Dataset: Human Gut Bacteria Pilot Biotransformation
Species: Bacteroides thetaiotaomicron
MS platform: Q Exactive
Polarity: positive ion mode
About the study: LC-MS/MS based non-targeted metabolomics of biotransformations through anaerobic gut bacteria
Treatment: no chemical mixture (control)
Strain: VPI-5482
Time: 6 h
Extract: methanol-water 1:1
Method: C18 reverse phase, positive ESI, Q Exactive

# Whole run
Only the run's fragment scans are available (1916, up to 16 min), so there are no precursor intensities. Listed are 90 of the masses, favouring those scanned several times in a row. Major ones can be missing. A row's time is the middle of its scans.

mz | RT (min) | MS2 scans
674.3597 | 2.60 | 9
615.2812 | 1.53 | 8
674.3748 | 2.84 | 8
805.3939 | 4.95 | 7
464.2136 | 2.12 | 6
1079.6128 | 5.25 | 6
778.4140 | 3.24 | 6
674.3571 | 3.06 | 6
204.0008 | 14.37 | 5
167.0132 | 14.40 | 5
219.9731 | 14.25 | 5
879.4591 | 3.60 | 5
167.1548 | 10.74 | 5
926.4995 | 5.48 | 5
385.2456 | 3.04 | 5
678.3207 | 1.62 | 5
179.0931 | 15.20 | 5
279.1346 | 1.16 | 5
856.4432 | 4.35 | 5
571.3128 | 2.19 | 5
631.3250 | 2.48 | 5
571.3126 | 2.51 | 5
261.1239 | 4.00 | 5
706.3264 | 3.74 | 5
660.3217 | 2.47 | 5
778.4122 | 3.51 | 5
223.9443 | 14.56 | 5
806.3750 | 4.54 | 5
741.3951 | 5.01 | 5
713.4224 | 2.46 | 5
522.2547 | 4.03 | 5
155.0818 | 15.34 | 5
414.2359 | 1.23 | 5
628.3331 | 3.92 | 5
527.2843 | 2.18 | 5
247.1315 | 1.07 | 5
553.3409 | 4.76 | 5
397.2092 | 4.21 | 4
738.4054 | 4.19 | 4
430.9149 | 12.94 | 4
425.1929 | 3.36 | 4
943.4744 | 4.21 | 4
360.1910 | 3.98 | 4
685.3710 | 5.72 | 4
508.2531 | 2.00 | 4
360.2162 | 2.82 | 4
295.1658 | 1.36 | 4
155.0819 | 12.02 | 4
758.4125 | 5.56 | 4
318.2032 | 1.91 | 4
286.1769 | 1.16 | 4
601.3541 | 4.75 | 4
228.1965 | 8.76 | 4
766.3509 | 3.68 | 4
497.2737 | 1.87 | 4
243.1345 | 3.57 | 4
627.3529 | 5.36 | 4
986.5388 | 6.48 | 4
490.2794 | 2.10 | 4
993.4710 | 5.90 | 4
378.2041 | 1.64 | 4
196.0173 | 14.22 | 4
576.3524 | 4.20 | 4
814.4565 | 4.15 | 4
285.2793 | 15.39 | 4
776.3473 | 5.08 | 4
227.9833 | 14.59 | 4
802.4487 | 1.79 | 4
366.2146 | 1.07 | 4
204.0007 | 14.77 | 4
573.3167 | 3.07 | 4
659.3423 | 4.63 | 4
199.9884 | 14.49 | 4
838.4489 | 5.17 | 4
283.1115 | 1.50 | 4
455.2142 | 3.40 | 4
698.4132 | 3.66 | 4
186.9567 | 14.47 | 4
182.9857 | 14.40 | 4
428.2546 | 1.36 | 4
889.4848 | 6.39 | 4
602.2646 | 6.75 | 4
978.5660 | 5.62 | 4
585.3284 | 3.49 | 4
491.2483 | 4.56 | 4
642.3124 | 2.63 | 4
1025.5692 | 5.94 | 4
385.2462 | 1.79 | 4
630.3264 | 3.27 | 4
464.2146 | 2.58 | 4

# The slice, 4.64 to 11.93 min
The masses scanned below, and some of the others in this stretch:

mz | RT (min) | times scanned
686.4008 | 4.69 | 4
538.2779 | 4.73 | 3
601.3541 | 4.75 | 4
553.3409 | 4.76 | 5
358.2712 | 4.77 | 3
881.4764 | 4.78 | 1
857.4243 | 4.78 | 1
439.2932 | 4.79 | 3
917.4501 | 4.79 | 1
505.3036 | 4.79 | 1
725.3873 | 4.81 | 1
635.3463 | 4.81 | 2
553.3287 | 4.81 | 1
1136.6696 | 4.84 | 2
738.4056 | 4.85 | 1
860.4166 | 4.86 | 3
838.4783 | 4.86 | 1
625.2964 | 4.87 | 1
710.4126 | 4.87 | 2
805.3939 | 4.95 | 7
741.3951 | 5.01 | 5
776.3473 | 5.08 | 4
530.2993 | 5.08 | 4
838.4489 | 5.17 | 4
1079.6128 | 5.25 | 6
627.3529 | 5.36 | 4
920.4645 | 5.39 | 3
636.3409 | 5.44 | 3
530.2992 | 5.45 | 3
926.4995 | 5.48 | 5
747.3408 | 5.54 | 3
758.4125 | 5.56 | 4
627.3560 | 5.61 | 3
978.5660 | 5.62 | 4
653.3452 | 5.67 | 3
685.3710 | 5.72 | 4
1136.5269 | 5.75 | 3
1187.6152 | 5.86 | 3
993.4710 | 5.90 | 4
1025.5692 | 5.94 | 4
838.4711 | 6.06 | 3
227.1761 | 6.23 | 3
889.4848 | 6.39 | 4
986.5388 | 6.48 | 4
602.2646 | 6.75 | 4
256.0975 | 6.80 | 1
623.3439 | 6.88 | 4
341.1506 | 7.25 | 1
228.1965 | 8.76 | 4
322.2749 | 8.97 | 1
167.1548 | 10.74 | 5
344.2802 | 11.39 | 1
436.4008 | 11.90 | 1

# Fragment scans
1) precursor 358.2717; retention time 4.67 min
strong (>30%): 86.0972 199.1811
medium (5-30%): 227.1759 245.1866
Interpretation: Likely formula C18H35N3O4 ([M+H]+, ion C18H36N3O4+).
Peaks: m/z 86.0972 C5H12N+ | m/z 199.1811 C11H23N2O+ | m/z 227.1759 C12H23N2O2+ | m/z 245.1866 C12H25N2O3+
Candidates for C18H35N3O4 [M+H]+, with the chance of each: 0.15 Leu-leu-leu, CC(C)CC(N)C(=O)NC(CC(C)C)C(=O)NC(CC(C)C)C(=O)O | 0.04 Ile-Ile-Ile, CCC(C)C(N)C(=O)NC(C(=O)NC(C(=O)O)C(C)CC)C(C)CC | 0.81 none of these

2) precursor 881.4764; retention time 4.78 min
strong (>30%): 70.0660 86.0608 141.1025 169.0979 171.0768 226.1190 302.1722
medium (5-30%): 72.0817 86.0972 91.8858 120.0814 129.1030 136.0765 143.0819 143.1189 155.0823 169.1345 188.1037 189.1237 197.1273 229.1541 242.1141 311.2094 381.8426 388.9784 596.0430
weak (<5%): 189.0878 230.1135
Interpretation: By mass alone: 171.0768 C7H11N2O3+, 169.1345 C9H17N2O+, 169.0979 C8H13N2O2+, 155.0823 C7H11N2O2+, 143.1189 C7H15N2O+, 143.0819 C6H11N2O2+, 136.0765 C8H10NO+, 129.1030 C6H13N2O+, 120.0814 C8H10N+, 86.0972 C5H12N+, 86.0608 C4H8NO+, 72.0817 C4H10N+, 70.0660 C4H8N+. Often a marker: 86.0972 (leucine or isoleucine immonium), 70.0660 (proline immonium); isomers are possible. No formula scored well. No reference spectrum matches.

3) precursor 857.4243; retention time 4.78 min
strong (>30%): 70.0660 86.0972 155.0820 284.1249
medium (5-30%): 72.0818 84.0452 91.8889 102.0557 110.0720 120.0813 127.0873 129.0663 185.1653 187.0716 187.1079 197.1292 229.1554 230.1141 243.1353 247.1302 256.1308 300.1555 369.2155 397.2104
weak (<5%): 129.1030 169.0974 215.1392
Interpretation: By mass alone: 155.0820 C7H11N2O2+, 129.0663 C5H9N2O2+, 127.0873 C6H11N2O+, 120.0813 C8H10N+, 102.0557 C4H8NO2+, 86.0972 C5H12N+, 84.0452 C4H6NO+, 70.0660 C4H8N+. Often a marker: 86.0972 (leucine or isoleucine immonium), 84.0452 (glutamate or glutamine fragment), 70.0660 (proline immonium); isomers are possible. No formula scored well. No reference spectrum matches.

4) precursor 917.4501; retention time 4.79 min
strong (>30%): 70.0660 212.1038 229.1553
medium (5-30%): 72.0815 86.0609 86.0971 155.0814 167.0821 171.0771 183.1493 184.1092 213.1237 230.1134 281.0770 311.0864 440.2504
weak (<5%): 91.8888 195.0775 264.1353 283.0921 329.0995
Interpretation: By mass alone: 171.0771 C7H11N2O3+, 167.0821 C8H11N2O2+, 86.0971 C5H12N+, 86.0609 C4H8NO+, 72.0815 C4H10N+, 70.0660 C4H8N+. Often a marker: 86.0971 (leucine or isoleucine immonium), 70.0660 (proline immonium); isomers are possible. No formula scored well. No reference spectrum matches.

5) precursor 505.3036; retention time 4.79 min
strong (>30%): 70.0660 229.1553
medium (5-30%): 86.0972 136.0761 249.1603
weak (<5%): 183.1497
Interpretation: [M+H]+ of C26H40N4O6; a weak lead is CCC(C)C(NC(=O)C1CCCN1C(=O)C(NC(=O)C(N)Cc1ccc(O)cc1)C(C)CC)C(=O)O or something close to it.
Peaks: m/z 70.0660 C4H8N+ | m/z 86.0972 C5H12N+ | m/z 136.0761 C8H10NO+ | m/z 183.1497 C10H19N2O+ | m/z 229.1553 C11H21N2O3+ | m/z 249.1603 C14H21N2O2+

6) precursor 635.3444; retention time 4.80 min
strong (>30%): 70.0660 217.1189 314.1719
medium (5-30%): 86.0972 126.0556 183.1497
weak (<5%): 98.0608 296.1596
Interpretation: Best ion formula, uncertain: C30H47N6O9+.
Peaks: m/z 70.0660 C4H8N+ | m/z 86.0972 C5H12N+ | m/z 98.0608 C5H8NO+ | m/z 126.0556 C6H8NO2+ | m/z 183.1497 C10H19N2O+ | m/z 217.1189 C9H17N2O4+ | m/z 314.1719 C14H24N3O5+

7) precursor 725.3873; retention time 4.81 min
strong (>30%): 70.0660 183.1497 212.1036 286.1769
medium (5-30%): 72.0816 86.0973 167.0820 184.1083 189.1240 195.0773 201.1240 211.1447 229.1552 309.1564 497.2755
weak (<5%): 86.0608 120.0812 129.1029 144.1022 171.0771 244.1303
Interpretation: Best ion formula, uncertain: C32H53N8O11+.
Peaks: m/z 70.0660 C4H8N+ | m/z 72.0816 C4H10N+ | m/z 86.0608 C4H8NO+ | m/z 86.0973 C5H12N+ | m/z 120.0812 C8H10N+ | m/z 129.1029 C6H13N2O+ | m/z 144.1022 C7H14NO2+ | m/z 167.0820 C8H11N2O2+ | m/z 171.0771 C7H11N2O3+ | m/z 183.1497 C10H19N2O+ | m/z 184.1083 C8H14N3O2+ | m/z 189.1240 C8H17N2O3+ | m/z 195.0773 C9H11N2O3+ | m/z 201.1240 C9H17N2O3+ | m/z 211.1447 C11H19N2O2+ | m/z 212.1036 C9H14N3O3+ | m/z 229.1552 C11H21N2O3+ | m/z 244.1303 C10H18N3O4+ | m/z 286.1769 C13H24N3O4+

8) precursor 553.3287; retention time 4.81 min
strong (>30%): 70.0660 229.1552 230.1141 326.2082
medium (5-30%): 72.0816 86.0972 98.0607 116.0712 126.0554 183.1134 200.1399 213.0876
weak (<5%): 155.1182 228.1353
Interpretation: By mass alone: 126.0554 C6H8NO2+, 116.0712 C5H10NO2+, 98.0607 C5H8NO+, 86.0972 C5H12N+, 72.0816 C4H10N+, 70.0660 C4H8N+. Often a marker: 86.0972 (leucine or isoleucine immonium), 70.0660 (proline immonium); isomers are possible. No formula scored well. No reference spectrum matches.

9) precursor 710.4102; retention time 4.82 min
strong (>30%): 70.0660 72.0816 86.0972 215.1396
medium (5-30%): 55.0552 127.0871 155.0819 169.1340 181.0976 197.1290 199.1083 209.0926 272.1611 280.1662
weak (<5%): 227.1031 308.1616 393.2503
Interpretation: Likely CC(C)CC(NC(=O)C(NC(=O)C1CCCN1C(=O)C(N)CCC(=O)O)C(C)C)C(=O)NCC(=O)N1CCCC1C(=O)NC(C(=O)O)C(C)C or a close isomer (C33H55N7O10, [M+H]+).
Peaks: m/z 55.0552 C4H7+ | m/z 70.0660 C4H8N+ | m/z 72.0816 C4H10N+ | m/z 86.0972 C5H12N+ | m/z 127.0871 C6H11N2O+ | m/z 155.0819 C7H11N2O2+ | m/z 169.1340 C9H17N2O+ | m/z 181.0976 C9H13N2O2+ | m/z 197.1290 C10H17N2O2+ | m/z 199.1083 C9H15N2O3+ | m/z 209.0926 C10H13N2O3+ | m/z 215.1396 C10H19N2O3+ | m/z 227.1031 C10H15N2O4+ | m/z 272.1611 C12H22N3O4+ | m/z 280.1662 C14H22N3O3+ | m/z 308.1616 C15H22N3O4+

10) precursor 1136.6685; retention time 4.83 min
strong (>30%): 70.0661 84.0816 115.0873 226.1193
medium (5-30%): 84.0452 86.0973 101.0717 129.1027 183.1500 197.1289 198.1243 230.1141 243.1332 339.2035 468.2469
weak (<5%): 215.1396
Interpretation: By mass alone: 129.1027 C6H13N2O+, 115.0873 C5H11N2O+, 101.0717 C4H9N2O+, 86.0973 C5H12N+, 84.0816 C5H10N+, 84.0452 C4H6NO+, 70.0661 C4H8N+. Often a marker: 84.0816 (lysine or pipecolate immonium), 70.0661 (proline immonium); isomers are possible. No formula scored well. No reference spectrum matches.

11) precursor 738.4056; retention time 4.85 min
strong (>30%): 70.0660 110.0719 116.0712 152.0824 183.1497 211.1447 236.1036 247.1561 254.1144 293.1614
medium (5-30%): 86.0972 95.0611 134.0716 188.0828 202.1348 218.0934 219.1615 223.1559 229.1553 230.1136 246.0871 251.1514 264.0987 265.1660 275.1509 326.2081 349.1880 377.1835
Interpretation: Likely formula C34H55N7O11 ([M+H]+, ion C34H56N7O11+).
Peaks: m/z 70.0660 C4H8N+ | m/z 86.0972 C5H12N+ | m/z 95.0611 C5H7N2+ | m/z 110.0719 C5H8N3+ | m/z 116.0712 C5H10NO2+ | m/z 134.0716 C7H8N3+ | m/z 152.0824 C7H10N3O+ | m/z 183.1497 C10H19N2O+ | m/z 188.0828 C10H10N3O+ | m/z 202.1348 C12H16N3+ | m/z 211.1447 C11H19N2O2+ | m/z 218.0934 C11H12N3O2+ | m/z 219.1615 C12H19N4+ | m/z 223.1559 C11H19N4O+ | m/z 229.1553 C11H21N2O3+ | m/z 230.1136 C9H16N3O4+ | m/z 236.1036 C11H14N3O3+ | m/z 246.0871 C10H10N6O2+• | m/z 247.1561 C13H19N4O+ | m/z 251.1514 C12H19N4O2+ | m/z 254.1144 C11H16N3O4+ | m/z 264.0987 C12H14N3O4+ | m/z 326.2081 C16H28N3O4+
Candidates for C34H55N7O11 [M+H]+, with the chance of each: 0.13 CC(C)CC(NC(=O)C1CCCN1C(=O)C(CC(C)C)NC(=O)C(Cc1cnc[nH]1)NCC(=O)C(O)C(O)C(O)CO)C(=O)N1CCCC1C(=O)O (in silico) | 0.87 none of these

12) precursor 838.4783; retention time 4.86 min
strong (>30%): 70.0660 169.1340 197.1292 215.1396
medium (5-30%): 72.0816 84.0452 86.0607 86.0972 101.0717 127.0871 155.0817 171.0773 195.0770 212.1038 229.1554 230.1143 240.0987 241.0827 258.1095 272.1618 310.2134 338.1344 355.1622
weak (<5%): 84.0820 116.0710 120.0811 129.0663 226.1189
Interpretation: By mass alone: 171.0773 C7H11N2O3+, 169.1340 C9H17N2O+, 127.0871 C6H11N2O+, 101.0717 C4H9N2O+, 86.0972 C5H12N+, 86.0607 C4H8NO+, 84.0452 C4H6NO+, 72.0816 C4H10N+, 70.0660 C4H8N+. Often a marker: 86.0972 (leucine or isoleucine immonium), 70.0660 (proline immonium); isomers are possible. No formula scored well. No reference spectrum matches.

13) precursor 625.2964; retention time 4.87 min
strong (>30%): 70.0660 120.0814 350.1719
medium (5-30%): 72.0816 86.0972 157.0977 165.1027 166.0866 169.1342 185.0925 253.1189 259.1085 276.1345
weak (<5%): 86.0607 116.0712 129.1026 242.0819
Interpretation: [M+H]+ of C31H40N6O8; a weak lead is NC(=O)CCC(NC(=O)C(N)Cc1ccccc1)C(=O)N1CCCC1C(=O)NC(CO)C(=O)NC(Cc1ccccc1)C(=O)O or something close to it. Likely class: Carboxylic acids and derivatives.
Peaks: m/z 70.0660 C4H8N+ | m/z 72.0816 C4H10N+ | m/z 86.0607 C4H8NO+ | m/z 86.0972 C5H12N+ | m/z 116.0712 C5H10NO2+ | m/z 120.0814 C8H10N+ | m/z 129.1026 C6H13N2O+ | m/z 157.0977 C7H13N2O2+ | m/z 165.1027 C9H13N2O+ | m/z 166.0866 C9H12NO2+ | m/z 169.1342 C9H17N2O+ | m/z 185.0925 C8H13N2O3+ | m/z 242.0819 C14H12NO3+ | m/z 253.1189 C12H17N2O4+ | m/z 259.1085 C14H15N2O3+ | m/z 276.1345 C14H18N3O3+ | m/z 350.1719 C17H24N3O5+

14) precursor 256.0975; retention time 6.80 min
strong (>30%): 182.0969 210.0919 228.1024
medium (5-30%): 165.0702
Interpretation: Likely formula C15H13NO3 ([M+H]+, ion C15H14NO3+).
Peaks: m/z 165.0702 C13H9+ (C2H5NO3 lost) | m/z 182.0969 C13H12N+ (C2H2O3 lost) | m/z 210.0919 C14H12NO+ (CH2O2 lost) | m/z 228.1024 C14H14NO2+ (CO lost)
Candidates for C15H13NO3 [M+H]+, with the chance of each: 0.31 O=Cc1ccc2n1C(Cc1ccccc1)C(=O)OC2 | 0.69 none of these

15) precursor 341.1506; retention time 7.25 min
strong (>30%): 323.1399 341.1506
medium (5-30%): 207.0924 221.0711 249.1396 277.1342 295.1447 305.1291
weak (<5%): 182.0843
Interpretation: Likely formula C19H20N2O4 ([M+H]+, ion C19H21N2O4+).
Peaks: m/z 207.0924 C14H11N2+ | m/z 221.0711 C14H9N2O+ | m/z 249.1396 C17H17N2+ (C2H4O4 lost) | m/z 277.1342 C18H17N2O+ (CH2O2 + H2O lost) | m/z 295.1447 C18H19N2O2+ (CH2O2 lost) | m/z 305.1291 C19H17N2O2+ (2 H2O lost) | m/z 323.1399 C19H19N2O3+ (H2O lost) | m/z 341.1506 precursor
Candidates for C19H20N2O4 [M+H]+, with the chance of each: 0.07 Nonocarboline C, CC(C)(O)CCCC(=O)c1nc(C(=O)O)cc2c1[nH]c1ccccc12 | 0.07 Nonocarboline D, CC(O)CCCCC(=O)c1nc(C(=O)O)cc2c1[nH]c1ccccc12 | 0.86 none of these

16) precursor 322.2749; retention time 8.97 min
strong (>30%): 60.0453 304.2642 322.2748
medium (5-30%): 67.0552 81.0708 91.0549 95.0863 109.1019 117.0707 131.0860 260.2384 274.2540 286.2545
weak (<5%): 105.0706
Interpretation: Level 3: related to NAE 18:2, with -H2 (-2.0157 Da). That gives C20H35NO2 ([M+H]+). The link is tentative.
Peaks: m/z 60.0453 C2H6NO+ | m/z 67.0552 C5H7+ | m/z 81.0708 C6H9+ | m/z 91.0549 C7H7+ | m/z 95.0863 C7H11+ | m/z 105.0706 C8H9+ | m/z 109.1019 C8H13+ | m/z 117.0707 C9H9+ | m/z 131.0860 C10H11+ | m/z 304.2642 C20H34NO+ (H2O lost) | m/z 322.2748 precursor

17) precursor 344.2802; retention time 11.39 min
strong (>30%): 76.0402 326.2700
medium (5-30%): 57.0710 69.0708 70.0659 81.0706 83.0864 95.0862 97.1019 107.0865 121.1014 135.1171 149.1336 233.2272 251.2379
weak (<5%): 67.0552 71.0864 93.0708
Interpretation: The ion is C19H38NO4+. Likely class: Carboxylic acids and derivatives.
Peaks: m/z 57.0710 C4H9+ | m/z 67.0552 C5H7+ | m/z 69.0708 C5H9+ | m/z 70.0659 C4H8N+ | m/z 71.0864 C5H11+ | m/z 76.0402 C2H6NO2+ | m/z 81.0706 C6H9+ | m/z 83.0864 C6H11+ | m/z 93.0708 C7H9+ | m/z 95.0862 C7H11+ | m/z 97.1019 C7H13+ | m/z 107.0865 C8H11+ | m/z 121.1014 C9H13+ | m/z 135.1171 C10H15+ | m/z 149.1336 C11H17+ | m/z 233.2272 C17H29+ | m/z 251.2379 C17H31O+ (C2H7NO3 lost) | m/z 326.2700 C19H36NO3+ (H2O lost)

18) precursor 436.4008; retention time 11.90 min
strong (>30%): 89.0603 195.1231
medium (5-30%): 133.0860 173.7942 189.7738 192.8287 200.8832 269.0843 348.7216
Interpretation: Likely formula C24H50O5 ([M+NH4]+, ion C24H54NO5+). Likely class: Organooxygen compounds.
Peaks: m/z 195.1231 C8H19O5+
Candidates for C24H50O5 [M+NH4]+, with the chance of each: 0.51 2-[2-[2-(2-hexadecoxyethoxy)ethoxy]ethoxy]ethanol, CCCCCCCCCCCCCCCCOCCOCCOCCOCCO | 0.49 none of these

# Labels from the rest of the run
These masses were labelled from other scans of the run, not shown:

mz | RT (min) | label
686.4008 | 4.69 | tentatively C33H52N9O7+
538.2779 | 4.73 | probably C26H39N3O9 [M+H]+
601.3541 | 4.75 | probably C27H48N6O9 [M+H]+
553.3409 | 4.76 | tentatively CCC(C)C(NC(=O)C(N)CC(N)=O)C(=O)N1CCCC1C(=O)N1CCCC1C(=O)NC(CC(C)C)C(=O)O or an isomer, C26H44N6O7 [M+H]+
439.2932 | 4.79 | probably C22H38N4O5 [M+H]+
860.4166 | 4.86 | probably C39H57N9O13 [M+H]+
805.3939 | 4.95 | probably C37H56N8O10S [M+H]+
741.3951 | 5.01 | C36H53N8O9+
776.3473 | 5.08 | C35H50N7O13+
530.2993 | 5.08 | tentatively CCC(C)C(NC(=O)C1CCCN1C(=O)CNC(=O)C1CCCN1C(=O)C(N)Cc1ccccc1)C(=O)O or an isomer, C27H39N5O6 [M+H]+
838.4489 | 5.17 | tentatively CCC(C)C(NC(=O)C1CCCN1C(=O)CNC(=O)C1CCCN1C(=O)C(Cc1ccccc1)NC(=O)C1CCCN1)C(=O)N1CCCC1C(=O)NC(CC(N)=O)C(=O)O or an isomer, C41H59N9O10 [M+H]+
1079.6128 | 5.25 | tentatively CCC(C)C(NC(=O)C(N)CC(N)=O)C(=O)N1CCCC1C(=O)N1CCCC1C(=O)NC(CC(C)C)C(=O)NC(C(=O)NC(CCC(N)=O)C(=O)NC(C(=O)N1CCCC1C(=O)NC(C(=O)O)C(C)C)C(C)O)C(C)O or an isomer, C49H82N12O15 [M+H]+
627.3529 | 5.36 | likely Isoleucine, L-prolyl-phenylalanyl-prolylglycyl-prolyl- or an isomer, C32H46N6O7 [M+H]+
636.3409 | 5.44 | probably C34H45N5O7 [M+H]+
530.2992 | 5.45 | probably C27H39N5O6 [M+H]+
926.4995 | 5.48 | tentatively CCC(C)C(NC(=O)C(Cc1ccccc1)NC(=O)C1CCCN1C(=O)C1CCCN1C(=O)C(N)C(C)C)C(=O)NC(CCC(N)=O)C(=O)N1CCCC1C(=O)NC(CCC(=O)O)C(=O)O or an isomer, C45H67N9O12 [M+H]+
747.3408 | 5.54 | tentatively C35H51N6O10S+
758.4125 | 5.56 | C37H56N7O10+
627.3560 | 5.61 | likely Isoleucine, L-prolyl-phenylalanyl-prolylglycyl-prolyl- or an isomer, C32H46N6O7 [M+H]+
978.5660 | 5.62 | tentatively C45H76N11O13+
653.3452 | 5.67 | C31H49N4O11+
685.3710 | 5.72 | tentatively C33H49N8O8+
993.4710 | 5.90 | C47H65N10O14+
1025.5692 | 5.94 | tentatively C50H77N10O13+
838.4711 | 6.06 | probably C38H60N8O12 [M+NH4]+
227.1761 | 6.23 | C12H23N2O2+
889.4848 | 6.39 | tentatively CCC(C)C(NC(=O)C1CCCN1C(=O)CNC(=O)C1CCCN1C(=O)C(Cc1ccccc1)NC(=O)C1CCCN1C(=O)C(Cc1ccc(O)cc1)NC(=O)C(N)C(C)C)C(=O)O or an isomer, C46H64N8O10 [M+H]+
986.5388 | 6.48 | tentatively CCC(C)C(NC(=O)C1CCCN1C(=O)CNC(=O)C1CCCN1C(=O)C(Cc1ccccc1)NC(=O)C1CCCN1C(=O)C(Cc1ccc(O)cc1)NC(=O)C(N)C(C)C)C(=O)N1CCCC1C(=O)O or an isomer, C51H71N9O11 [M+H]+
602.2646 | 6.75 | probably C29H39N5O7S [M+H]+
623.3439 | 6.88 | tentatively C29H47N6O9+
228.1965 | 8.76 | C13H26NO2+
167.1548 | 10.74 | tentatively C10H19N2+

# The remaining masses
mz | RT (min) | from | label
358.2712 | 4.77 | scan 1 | probably C18H35N3O4 [M+H]+
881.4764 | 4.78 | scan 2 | not assigned
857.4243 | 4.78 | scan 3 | not assigned
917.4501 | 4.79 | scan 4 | not assigned
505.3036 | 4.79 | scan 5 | tentatively CCC(C)C(NC(=O)C1CCCN1C(=O)C(NC(=O)C(N)Cc1ccc(O)cc1)C(C)CC)C(=O)O or an isomer, C26H40N4O6 [M+H]+
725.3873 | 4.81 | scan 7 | tentatively C32H53N8O11+
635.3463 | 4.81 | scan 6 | tentatively C30H47N6O9+
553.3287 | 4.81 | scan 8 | not assigned
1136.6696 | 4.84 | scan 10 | not assigned
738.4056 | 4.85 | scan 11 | probably C34H55N7O11 [M+H]+
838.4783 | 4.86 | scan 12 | not assigned
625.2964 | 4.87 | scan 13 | tentatively NC(=O)CCC(NC(=O)C(N)Cc1ccccc1)C(=O)N1CCCC1C(=O)NC(CO)C(=O)NC(Cc1ccccc1)C(=O)O or an isomer, C31H40N6O8 [M+H]+
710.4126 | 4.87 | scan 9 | likely CC(C)CC(NC(=O)C(NC(=O)C1CCCN1C(=O)C(N)CCC(=O)O)C(C)C)C(=O)NCC(=O)N1CCCC1C(=O)NC(C(=O)O)C(C)C or an isomer, C33H55N7O10 [M+H]+
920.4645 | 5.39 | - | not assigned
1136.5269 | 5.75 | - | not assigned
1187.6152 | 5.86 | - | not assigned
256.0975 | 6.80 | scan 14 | probably C15H13NO3 [M+H]+
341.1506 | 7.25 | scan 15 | probably C19H20N2O4 [M+H]+
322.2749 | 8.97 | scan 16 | probably C20H35NO2 [M+H]+
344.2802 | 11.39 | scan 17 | C19H38NO4+
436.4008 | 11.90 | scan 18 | probably C24H50O5 [M+NH4]+